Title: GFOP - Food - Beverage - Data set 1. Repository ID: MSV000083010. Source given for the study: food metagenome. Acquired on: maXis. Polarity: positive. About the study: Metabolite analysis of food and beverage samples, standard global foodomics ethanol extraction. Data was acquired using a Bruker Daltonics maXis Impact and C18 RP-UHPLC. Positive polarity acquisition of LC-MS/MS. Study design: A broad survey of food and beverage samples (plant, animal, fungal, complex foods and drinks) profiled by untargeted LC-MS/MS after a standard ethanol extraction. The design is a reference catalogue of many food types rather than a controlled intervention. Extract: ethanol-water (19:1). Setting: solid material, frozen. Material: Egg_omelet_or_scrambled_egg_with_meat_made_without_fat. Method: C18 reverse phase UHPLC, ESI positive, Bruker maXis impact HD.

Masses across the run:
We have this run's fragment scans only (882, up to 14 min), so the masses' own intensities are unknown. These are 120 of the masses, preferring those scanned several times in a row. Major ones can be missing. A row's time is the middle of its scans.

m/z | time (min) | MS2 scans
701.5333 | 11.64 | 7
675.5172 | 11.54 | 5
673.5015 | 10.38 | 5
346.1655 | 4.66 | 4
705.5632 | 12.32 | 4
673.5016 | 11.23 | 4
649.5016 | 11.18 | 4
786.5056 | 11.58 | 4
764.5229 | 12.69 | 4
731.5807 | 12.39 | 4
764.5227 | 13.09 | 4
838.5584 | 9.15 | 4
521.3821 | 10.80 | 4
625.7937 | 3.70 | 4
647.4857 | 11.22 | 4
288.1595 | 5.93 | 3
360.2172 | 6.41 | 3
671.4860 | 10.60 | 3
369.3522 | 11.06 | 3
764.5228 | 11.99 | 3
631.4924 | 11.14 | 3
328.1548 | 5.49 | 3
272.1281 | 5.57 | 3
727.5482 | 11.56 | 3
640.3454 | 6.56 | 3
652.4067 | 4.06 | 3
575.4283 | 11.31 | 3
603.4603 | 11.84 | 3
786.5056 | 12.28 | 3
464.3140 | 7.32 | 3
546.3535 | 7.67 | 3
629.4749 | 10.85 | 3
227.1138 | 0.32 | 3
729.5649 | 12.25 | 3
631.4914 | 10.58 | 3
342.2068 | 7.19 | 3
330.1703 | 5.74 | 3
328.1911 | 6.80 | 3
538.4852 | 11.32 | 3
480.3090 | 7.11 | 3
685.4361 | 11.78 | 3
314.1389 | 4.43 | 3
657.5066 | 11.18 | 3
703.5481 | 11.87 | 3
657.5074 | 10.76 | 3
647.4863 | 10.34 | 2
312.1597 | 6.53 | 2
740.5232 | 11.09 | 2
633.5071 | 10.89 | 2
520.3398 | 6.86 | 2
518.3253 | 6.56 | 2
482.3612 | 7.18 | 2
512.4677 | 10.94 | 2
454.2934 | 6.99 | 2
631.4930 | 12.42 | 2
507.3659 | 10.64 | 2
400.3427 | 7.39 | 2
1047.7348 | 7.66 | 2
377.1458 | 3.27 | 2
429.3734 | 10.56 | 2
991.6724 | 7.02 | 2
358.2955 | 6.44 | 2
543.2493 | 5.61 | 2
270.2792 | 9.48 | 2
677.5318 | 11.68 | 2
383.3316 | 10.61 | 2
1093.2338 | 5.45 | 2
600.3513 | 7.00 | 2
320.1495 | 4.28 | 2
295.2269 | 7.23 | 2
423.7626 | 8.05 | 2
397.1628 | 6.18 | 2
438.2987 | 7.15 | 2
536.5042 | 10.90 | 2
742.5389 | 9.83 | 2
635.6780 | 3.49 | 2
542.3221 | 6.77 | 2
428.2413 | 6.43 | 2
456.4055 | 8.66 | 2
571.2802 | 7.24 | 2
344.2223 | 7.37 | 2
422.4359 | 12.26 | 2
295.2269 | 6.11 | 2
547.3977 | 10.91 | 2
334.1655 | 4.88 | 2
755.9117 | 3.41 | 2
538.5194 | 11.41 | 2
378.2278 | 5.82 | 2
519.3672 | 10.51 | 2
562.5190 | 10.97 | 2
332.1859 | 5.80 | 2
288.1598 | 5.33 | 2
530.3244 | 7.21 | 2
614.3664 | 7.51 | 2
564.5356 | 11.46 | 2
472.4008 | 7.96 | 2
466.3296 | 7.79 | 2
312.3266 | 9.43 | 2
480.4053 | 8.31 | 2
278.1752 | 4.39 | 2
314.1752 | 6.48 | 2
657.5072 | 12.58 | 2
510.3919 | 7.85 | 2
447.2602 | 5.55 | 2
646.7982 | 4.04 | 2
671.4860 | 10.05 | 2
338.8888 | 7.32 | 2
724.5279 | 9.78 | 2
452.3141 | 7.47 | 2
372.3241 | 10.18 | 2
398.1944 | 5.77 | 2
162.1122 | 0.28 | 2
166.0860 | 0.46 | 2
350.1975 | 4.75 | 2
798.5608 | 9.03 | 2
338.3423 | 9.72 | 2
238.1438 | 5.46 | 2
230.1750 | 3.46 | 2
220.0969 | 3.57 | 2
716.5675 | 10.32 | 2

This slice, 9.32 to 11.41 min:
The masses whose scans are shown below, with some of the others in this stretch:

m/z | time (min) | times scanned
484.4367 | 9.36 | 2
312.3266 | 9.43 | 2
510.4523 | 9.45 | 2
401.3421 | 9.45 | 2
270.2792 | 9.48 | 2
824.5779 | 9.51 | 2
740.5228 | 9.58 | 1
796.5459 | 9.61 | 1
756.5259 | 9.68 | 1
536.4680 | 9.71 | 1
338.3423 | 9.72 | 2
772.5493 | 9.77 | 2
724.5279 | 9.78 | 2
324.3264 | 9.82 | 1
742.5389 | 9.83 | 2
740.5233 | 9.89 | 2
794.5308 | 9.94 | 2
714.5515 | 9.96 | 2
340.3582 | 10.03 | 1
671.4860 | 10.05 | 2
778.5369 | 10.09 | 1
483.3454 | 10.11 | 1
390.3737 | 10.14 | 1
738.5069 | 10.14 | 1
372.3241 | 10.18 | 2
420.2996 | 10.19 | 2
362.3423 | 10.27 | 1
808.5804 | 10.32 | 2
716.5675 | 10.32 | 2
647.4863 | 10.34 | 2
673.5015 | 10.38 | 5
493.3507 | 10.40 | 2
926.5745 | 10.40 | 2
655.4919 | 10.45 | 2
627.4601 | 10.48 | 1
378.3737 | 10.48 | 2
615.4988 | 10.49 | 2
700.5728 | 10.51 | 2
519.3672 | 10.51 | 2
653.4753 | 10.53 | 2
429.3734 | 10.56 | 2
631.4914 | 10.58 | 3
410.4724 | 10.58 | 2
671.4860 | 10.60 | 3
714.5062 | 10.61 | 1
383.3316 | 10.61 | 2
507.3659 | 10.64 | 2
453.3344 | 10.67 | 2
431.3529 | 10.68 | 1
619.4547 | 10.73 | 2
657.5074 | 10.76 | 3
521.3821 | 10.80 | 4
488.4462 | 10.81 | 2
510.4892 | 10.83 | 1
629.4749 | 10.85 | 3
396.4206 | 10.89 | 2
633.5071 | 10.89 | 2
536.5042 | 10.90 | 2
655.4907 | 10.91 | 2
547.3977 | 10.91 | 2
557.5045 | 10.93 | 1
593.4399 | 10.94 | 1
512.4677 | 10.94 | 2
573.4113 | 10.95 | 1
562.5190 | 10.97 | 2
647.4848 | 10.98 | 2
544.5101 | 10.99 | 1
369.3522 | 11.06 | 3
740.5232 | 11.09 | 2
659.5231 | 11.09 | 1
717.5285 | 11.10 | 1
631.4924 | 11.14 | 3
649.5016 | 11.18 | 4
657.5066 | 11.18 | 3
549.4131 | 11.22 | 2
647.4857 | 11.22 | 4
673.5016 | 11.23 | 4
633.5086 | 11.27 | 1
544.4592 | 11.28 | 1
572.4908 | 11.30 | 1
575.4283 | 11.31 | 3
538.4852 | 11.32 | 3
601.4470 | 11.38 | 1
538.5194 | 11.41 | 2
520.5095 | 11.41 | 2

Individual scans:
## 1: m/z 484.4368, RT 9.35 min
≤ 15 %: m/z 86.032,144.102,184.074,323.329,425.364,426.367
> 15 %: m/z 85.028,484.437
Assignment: [M+H]+ of CAR 22:0, C29H57NO4 (rule-based lipid annotation).
Peak formulas, by exact mass: 85.028 C4H5O2+; 144.102 C7H14NO2+; 323.329 C22H43O+ loss of C7H15NO3; 484.437 C29H58NO4+ precursor

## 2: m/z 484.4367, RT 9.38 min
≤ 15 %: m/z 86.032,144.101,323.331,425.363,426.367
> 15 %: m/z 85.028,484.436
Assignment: CAR 22:0, C29H57NO4, [M+H]+; acylcarnitine by its class-specific fragments. The spectrum gives chain length, not branching or attachment site.
Peak formulas, by exact mass: 85.028 C4H5O2+; 144.101 C7H14NO2+; 323.331 C22H43O+ loss of C7H15NO3; 425.363 C26H49O4+ loss of C3H9N; 484.436 C29H58NO4+ precursor

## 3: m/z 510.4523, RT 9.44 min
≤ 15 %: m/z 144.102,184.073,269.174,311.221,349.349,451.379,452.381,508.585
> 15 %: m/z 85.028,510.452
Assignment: [M+H]+ of CAR 24:1, C31H59NO4 (rule-based lipid annotation).
Peak formulas, by exact mass: 85.028 C4H5O2+; 144.102 C7H14NO2+; 269.174 C15H25O4+; 311.221 C18H31O4+ loss of C13H29N; 451.379 C28H51O4+ loss of C3H9N; 510.452 C31H60NO4+ precursor

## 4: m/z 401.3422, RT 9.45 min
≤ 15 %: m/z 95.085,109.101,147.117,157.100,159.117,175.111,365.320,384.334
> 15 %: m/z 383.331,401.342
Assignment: C27H45O2+; most likely C27H44O2 as [M+H]+. No structure assigned. Likely class: Steroids and steroid derivatives.
Possible structures for C27H44O2 [M+H]+ (probability): 15% CC(C)CCCC(C)C1CCC2C3CC(O)C4=CC(=O)CCC4(C)C3CCC12C; 8% CC(C)CCCC(C)C1CCC2C3CCC45OC4C(=O)CCC5(C)C3CCC12C; 7% CC(C)CCCC(C)C1CCC2C3C(O)CC4=CCC(=O)CC4(C)C3CCC12C; 70% none of these
Peak formulas, by exact mass: 95.085 C7H11+; 109.101 C8H13+; 147.117 C11H15+; 157.100 C12H13+; 159.117 C12H15+; 175.111 C12H15O+; 365.320 C27H41+ loss of 2 H2O; 383.331 C27H43O+ loss of H2O; 401.342 C27H45O2+ precursor

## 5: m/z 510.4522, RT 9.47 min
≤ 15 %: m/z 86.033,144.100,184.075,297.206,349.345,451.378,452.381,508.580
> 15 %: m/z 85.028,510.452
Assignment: [M+H]+ of CAR 24:1, C31H59NO4 (rule-based lipid annotation).
Peak formulas, by exact mass: 85.028 C4H5O2+; 297.206 C17H29O4+; 349.345 C24H45O+ loss of C7H15NO3; 451.378 C28H51O4+ loss of C3H9N; 510.452 C31H60NO4+ precursor

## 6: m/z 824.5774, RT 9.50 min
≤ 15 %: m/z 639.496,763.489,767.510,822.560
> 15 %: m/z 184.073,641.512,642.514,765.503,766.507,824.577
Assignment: A weak lead: PC 36:2;O, C44H84NO9P, [M+Na]+.
Peak formulas, by exact mass: 765.503 C41H75NaO9P+ loss of C3H9N; 824.577 C44H84NNaO9P+ precursor

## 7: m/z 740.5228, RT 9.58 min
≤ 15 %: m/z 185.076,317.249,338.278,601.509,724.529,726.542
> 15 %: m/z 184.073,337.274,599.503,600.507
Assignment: The ion is C41H75NO8P+.
Peak formulas, by exact mass: 337.274 C21H37O3+; 599.503 C39H67O4+ loss of C2H8NO4P

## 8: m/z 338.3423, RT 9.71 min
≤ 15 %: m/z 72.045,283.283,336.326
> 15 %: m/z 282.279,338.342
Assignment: C22H44NO+; most likely C22H43NO as [M+H]+. No structure assigned.
Peak formulas, by exact mass: 282.279 C18H36NO+ loss of C4H8; 338.342 C22H44NO+ precursor

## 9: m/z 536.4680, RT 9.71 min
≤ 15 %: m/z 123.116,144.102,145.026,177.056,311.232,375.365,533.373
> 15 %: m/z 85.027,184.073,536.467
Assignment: Small ions: 144.102 C7H14NO2+, 123.116 C9H15+. No confident formula. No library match.

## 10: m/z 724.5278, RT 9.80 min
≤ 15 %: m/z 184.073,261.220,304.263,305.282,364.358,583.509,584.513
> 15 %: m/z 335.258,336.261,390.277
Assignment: The ion is C41H75NO7P+. Likely class: Glycerophospholipids.
Peak formulas, by exact mass: 261.220 C18H29O+; 304.263 C20H34NO+; 305.282 C21H37O+; 335.258 C21H35O3+; 583.509 C39H67O3+ loss of C2H8NO4P

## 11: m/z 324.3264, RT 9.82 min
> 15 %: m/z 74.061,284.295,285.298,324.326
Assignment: The ion is C21H42NO+.
Peak formulas, by exact mass: 74.061 C3H8NO+; 284.295 C18H38NO+ loss of C3H4; 324.326 C21H42NO+ precursor

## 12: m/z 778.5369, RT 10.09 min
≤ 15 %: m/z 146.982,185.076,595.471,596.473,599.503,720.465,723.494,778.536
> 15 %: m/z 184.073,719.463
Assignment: Lipid PC 36:6 (C44H76NO8P, [M+H]+); chains and positions are not fixed.
Peak formulas, by exact mass: 599.503 C39H67O4+ loss of C5H10NO4P; 719.463 C41H68O8P+ loss of C3H9N; 723.494 C41H72O8P+ loss of C3H5N; 778.536 C44H77NO8P+ precursor

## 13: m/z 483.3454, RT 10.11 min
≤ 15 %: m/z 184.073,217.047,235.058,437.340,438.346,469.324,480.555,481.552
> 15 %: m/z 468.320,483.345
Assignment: Precursor loses CH2O2 to 437.340. No confident formula. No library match.

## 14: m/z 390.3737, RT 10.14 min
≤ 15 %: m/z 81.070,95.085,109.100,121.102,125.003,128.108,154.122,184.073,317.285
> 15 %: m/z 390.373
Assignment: Small ions: 154.122 C9H16NO+, 95.085 C7H11+, 81.070 C6H9+. No confident formula. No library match.

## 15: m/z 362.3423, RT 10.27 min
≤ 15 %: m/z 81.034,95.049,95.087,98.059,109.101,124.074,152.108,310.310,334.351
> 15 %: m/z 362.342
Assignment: Likely the lipid FA 20:2 amide of pyrrolidine (C24H43NO, [M+H]+).
Peak formulas, by exact mass: 81.034 C5H5O+; 95.049 C6H7O+; 98.059 C5H8NO+; 109.101 C8H13+; 124.074 C7H10NO+; 310.310 C20H40NO+ loss of C4H4; 362.342 C24H44NO+ precursor

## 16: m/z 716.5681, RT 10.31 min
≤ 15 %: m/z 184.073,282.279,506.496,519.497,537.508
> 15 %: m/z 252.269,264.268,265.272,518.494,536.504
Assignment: C40H78NO9+; most likely C40H77NO9 as [M+H]+. No structure assigned. Likely class: Sphingolipids.
Peak formulas, by exact mass: 252.269 C17H34N+; 264.268 C18H34N+; 282.279 C18H36NO+; 518.494 C34H64NO2+ loss of C6H14O7; 536.504 C34H66NO3+ loss of C6H12O6

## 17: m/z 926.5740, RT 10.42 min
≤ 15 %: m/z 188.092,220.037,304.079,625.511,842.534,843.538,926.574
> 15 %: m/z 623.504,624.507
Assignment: The ion is C49H85NO13P+. Likely class: Glycerophospholipids.
Peak formulas, by exact mass: 188.092 C8H14NO4+; 220.037 C7H11NO5P+; 623.504 C41H67O4+; 842.534 C48H77NO9P+; 843.538 C45H80O12P+ loss of C4H5NO; 926.574 C49H85NO13P+ precursor

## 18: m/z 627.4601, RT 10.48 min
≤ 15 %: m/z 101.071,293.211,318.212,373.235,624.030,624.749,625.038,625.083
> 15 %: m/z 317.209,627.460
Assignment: Small ions: 101.071 C4H9N2O+. No confident formula. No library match.

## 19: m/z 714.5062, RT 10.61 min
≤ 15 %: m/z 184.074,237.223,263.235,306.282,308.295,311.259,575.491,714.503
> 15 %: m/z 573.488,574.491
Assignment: The ion is C39H73NO8P+. Likely class: Glycerophospholipids.
Peak formulas, by exact mass: 308.295 C20H38NO+; 573.488 C37H65O4+ loss of C2H8NO4P; 714.503 C39H73NO8P+ precursor

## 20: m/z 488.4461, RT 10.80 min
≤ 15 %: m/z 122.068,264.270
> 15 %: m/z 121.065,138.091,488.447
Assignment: [M+H]+ of N-Tetracosanoyltyramine (C32H57NO2); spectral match. C(CCCCCCCCCCCCCCCCCCCC)CCC(=O)NCCc1ccc(O)cc1 Chain, branch and double-bond positions are not determined.
Peak formulas, by exact mass: 121.065 C8H9O+; 138.091 C8H12NO+; 488.447 C32H58NO2+ precursor

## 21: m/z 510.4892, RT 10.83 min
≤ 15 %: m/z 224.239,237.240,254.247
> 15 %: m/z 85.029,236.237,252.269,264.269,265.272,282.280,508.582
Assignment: ceramide; Cer 32:1;O2; C32H63NO3; [M+H]+.
Peak formulas, by exact mass: 85.029 C4H5O2+; 236.237 C16H30N+; 254.247 C16H32NO+; 264.269 C18H34N+

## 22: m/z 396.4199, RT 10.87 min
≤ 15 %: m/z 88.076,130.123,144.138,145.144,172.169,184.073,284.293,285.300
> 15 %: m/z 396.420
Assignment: C26H54NO+; most likely C26H53NO as [M+H]+. No structure assigned.
Possible structures for C26H53NO [M+H]+ (probability): 44% N-octadecyloctanamide, CCCCCCCCCCCCCCCCCCNC(=O)CCCCCCC; 13% 16-methyl-N-octylheptadecanamide, CCCCCCCCNC(=O)CCCCCCCCCCCCCCC(C)C; 43% none of these
Peak formulas, by exact mass: 88.076 C4H10NO+; 130.123 C7H16NO+; 144.138 C8H18NO+; 172.169 C10H22NO+; 284.293 C18H38NO+ loss of C8H16; 396.420 C26H54NO+ precursor

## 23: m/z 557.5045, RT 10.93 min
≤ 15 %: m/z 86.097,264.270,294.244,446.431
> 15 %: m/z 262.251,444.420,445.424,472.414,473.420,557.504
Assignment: Ion formula probably C36H65N2O2+. Another ion of the same compound would help confirm this.
Peak formulas, by exact mass: 86.097 C5H12N+; 444.420 C30H54NO+ loss of C6H11NO; 472.414 C31H54NO2+ loss of C5H11N; 557.504 C36H65N2O2+ precursor

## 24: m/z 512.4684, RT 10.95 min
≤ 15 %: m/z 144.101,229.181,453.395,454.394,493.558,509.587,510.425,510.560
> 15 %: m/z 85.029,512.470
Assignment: Lipid: CAR 24:0 (C31H61NO4, [M+H]+).
Peak formulas, by exact mass: 85.029 C4H5O2+; 144.101 C7H14NO2+; 229.181 C16H23N+•; 512.470 C31H62NO4+ precursor

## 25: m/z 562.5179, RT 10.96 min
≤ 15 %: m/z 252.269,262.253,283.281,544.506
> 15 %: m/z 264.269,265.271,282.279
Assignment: Fragments are those of a ceramide. Mass fits Cer 18:1;O2/18:2, C36H67NO3, as [M+H]+.
Peak formulas, by exact mass: 252.269 C17H34N+; 262.253 C18H32N+; 264.269 C18H34N+; 282.279 C18H36NO+; 544.506 C36H66NO2+ loss of H2O

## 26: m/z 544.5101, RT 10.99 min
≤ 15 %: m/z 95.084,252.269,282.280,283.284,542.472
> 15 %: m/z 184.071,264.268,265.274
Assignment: Elutes with scan 25, and together they fit one molecule, C36H67NO3, as [M+H]+ there and [M+H-H2O]+ here. [M+H-H2O]+ of Cer 18:1;O2/18:2, C36H67NO3 (rule-based lipid annotation). Double-bond positions are not determined.
Peak formulas, by exact mass: 252.269 C17H34N+; 264.268 C18H34N+

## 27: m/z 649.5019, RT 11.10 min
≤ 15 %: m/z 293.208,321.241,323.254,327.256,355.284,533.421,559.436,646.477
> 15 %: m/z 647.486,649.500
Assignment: Ion formula probably C37H70NaO7+. Another ion of the same compound would help confirm this.

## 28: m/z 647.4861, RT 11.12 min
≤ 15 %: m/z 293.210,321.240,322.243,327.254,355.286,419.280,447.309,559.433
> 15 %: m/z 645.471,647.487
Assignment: Ion formula probably C37H68NaO7+. A better scan would help confirm this.

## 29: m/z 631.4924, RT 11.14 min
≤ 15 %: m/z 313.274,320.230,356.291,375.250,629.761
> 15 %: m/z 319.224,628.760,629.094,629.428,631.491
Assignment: Ion formula probably C37H68NaO6+.

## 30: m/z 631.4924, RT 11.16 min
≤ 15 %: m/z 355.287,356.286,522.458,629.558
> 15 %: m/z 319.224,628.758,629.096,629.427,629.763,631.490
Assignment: Ion formula probably C37H68NaO6+. Some main peaks are unassigned, so the spectrum may be mixed.

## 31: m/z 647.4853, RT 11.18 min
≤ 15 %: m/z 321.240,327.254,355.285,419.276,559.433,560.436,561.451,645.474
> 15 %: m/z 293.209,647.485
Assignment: Ion formula probably C37H68NaO7+. A better scan would help confirm this.
Peak formulas, by exact mass: 293.209 C16H30NaO3+; 321.240 C18H34NaO3+; 355.285 C21H39O4+; 419.276 C23H40NaO5+; 561.451 C35H61O5+; 647.485 C37H68NaO7+ precursor

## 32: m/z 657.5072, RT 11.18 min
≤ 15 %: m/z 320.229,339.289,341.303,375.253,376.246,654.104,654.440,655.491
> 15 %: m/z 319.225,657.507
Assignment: Ion formula probably C39H70NaO6+. A better scan would help confirm this.
Peak formulas, by exact mass: 319.225 C18H32NaO3+; 339.289 C21H39O3+; 341.303 C21H41O3+; 375.253 C23H35O4+; 657.507 C39H70NaO6+ precursor

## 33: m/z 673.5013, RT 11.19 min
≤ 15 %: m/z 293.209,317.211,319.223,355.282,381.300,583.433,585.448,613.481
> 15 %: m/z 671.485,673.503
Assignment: Ion formula probably C39H70NaO7+. A better scan would help confirm this.

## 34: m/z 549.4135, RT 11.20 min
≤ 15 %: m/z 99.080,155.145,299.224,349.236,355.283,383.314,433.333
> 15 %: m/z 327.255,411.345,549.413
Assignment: The ion is C31H58NaO6+. A better scan would help confirm this.

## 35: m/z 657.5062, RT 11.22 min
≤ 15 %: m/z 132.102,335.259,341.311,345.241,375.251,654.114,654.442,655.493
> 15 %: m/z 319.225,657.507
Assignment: Ion formula probably C39H70NaO6+.

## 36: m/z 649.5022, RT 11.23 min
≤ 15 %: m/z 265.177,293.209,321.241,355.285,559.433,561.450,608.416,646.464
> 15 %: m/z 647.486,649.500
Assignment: Candidate ion formulas, none certain: C37H70NaO7+, score 0.22. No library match.

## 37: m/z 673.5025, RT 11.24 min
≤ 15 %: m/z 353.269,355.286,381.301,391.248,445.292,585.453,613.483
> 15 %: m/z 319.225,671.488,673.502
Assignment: Ion formula probably C39H70NaO7+. A better scan would help confirm this.

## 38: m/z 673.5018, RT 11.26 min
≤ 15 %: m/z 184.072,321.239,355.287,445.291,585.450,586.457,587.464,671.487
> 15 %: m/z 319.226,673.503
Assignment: Ion formula probably C39H70NaO7+. A better scan would help confirm this.

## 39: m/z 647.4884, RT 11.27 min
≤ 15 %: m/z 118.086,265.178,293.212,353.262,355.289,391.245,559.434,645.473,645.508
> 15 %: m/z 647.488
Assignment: Ion formula probably C37H68NaO7+. A better scan would help confirm this.

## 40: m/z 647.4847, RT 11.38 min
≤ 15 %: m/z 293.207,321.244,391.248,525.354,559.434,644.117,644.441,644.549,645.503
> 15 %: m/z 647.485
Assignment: Ion formula probably C37H68NaO7+. A better scan would help confirm this.

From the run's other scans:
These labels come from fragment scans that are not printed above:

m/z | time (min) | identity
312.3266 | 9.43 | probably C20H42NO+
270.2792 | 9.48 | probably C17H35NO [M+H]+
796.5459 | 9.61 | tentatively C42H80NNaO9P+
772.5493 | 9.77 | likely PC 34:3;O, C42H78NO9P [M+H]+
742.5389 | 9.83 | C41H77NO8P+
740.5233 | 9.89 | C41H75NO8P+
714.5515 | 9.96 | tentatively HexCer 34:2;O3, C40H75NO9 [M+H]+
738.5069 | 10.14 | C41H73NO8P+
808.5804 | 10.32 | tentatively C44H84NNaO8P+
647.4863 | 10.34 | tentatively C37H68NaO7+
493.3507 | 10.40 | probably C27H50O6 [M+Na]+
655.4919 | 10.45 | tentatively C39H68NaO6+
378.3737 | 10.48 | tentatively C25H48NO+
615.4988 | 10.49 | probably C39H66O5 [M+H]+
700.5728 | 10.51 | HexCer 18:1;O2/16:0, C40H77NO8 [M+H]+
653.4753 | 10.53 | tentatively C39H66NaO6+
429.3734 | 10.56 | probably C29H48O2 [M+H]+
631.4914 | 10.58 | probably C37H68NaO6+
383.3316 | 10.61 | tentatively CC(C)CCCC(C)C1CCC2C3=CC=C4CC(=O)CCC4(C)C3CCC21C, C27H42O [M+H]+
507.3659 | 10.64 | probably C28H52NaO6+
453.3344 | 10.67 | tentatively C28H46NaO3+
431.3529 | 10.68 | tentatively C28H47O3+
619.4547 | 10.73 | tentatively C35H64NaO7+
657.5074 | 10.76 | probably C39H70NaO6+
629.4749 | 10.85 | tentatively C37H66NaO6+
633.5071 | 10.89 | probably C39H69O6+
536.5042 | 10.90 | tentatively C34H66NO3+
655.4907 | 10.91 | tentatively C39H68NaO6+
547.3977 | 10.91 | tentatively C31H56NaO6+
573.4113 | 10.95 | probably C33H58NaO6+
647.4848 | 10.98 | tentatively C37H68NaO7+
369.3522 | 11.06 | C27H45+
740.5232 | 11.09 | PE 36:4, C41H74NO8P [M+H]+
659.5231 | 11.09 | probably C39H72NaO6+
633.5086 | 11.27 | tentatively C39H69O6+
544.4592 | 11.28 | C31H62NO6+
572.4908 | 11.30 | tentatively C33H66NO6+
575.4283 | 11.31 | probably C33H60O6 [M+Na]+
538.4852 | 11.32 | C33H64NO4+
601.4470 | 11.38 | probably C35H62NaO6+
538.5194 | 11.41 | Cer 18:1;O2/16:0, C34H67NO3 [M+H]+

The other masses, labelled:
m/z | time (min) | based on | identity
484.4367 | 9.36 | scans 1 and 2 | CAR 22:0, C29H57NO4 [M+H]+
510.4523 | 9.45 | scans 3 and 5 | CAR 24:1, C31H59NO4 [M+H]+
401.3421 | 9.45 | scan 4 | probably C27H44O2 [M+H]+
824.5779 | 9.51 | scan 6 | tentatively PC 36:2;O, C44H84NO9P [M+Na]+
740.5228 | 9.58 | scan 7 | C41H75NO8P+
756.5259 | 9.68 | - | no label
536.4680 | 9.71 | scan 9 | no label
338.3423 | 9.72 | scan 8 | probably C22H43NO [M+H]+
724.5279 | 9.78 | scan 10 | C41H75NO7P+
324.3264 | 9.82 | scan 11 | C21H42NO+
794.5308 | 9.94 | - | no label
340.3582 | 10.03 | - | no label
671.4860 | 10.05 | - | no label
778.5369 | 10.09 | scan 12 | PC 36:6, C44H76NO8P [M+H]+
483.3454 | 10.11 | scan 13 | no label
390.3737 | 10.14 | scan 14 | no label
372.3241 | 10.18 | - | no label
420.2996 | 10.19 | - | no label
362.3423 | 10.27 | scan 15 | likely FA 20:2 amide of pyrrolidine, C24H43NO [M+H]+
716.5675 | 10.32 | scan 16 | probably C40H77NO9 [M+H]+
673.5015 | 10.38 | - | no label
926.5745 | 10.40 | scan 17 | C49H85NO13P+
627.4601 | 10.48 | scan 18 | no label
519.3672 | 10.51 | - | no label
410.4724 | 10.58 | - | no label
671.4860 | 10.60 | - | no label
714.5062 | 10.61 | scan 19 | C39H73NO8P+
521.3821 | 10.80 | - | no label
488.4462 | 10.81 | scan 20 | putatively N-Tetracosanoyltyramine or an isomer, C32H57NO2 [M+H]+
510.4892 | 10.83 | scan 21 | Cer 32:1;O2, C32H63NO3 [M+H]+
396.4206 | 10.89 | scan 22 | probably C26H53NO [M+H]+
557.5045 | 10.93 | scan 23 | tentatively C36H65N2O2+
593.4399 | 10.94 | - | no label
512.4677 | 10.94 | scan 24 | CAR 24:0, C31H61NO4 [M+H]+
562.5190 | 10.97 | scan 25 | Cer 18:1;O2/18:2, C36H67NO3 [M+H]+
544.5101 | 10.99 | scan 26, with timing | probably [M+H-H2O]+ of the molecule that gives 562.5190 (Cer 18:1;O2/18:2)
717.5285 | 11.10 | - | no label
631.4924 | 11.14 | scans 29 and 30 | tentatively C37H68NaO6+
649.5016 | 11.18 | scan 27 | tentatively C37H70NaO7+
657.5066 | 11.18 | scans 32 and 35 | tentatively C39H70NaO6+
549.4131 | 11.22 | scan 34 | probably C31H58NaO6+
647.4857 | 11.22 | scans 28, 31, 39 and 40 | tentatively C37H68NaO7+
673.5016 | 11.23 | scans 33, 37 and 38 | tentatively C39H70NaO7+
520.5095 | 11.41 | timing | probably [M+H-H2O]+ of the molecule that gives 538.5194 (Cer 18:1;O2/16:0)

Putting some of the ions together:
- At 10.97 min, 2 masses probably come from one molecule, Cer 18:1;O2/18:2 (C36H67NO3): 562.5190 [M+H]+ and 544.5101 [M+H-H2O]+.
- At 11.41 min, 2 masses probably come from one molecule, Cer 18:1;O2/16:0 (C34H67NO3): 538.5194 [M+H]+ and 520.5095 [M+H-H2O]+.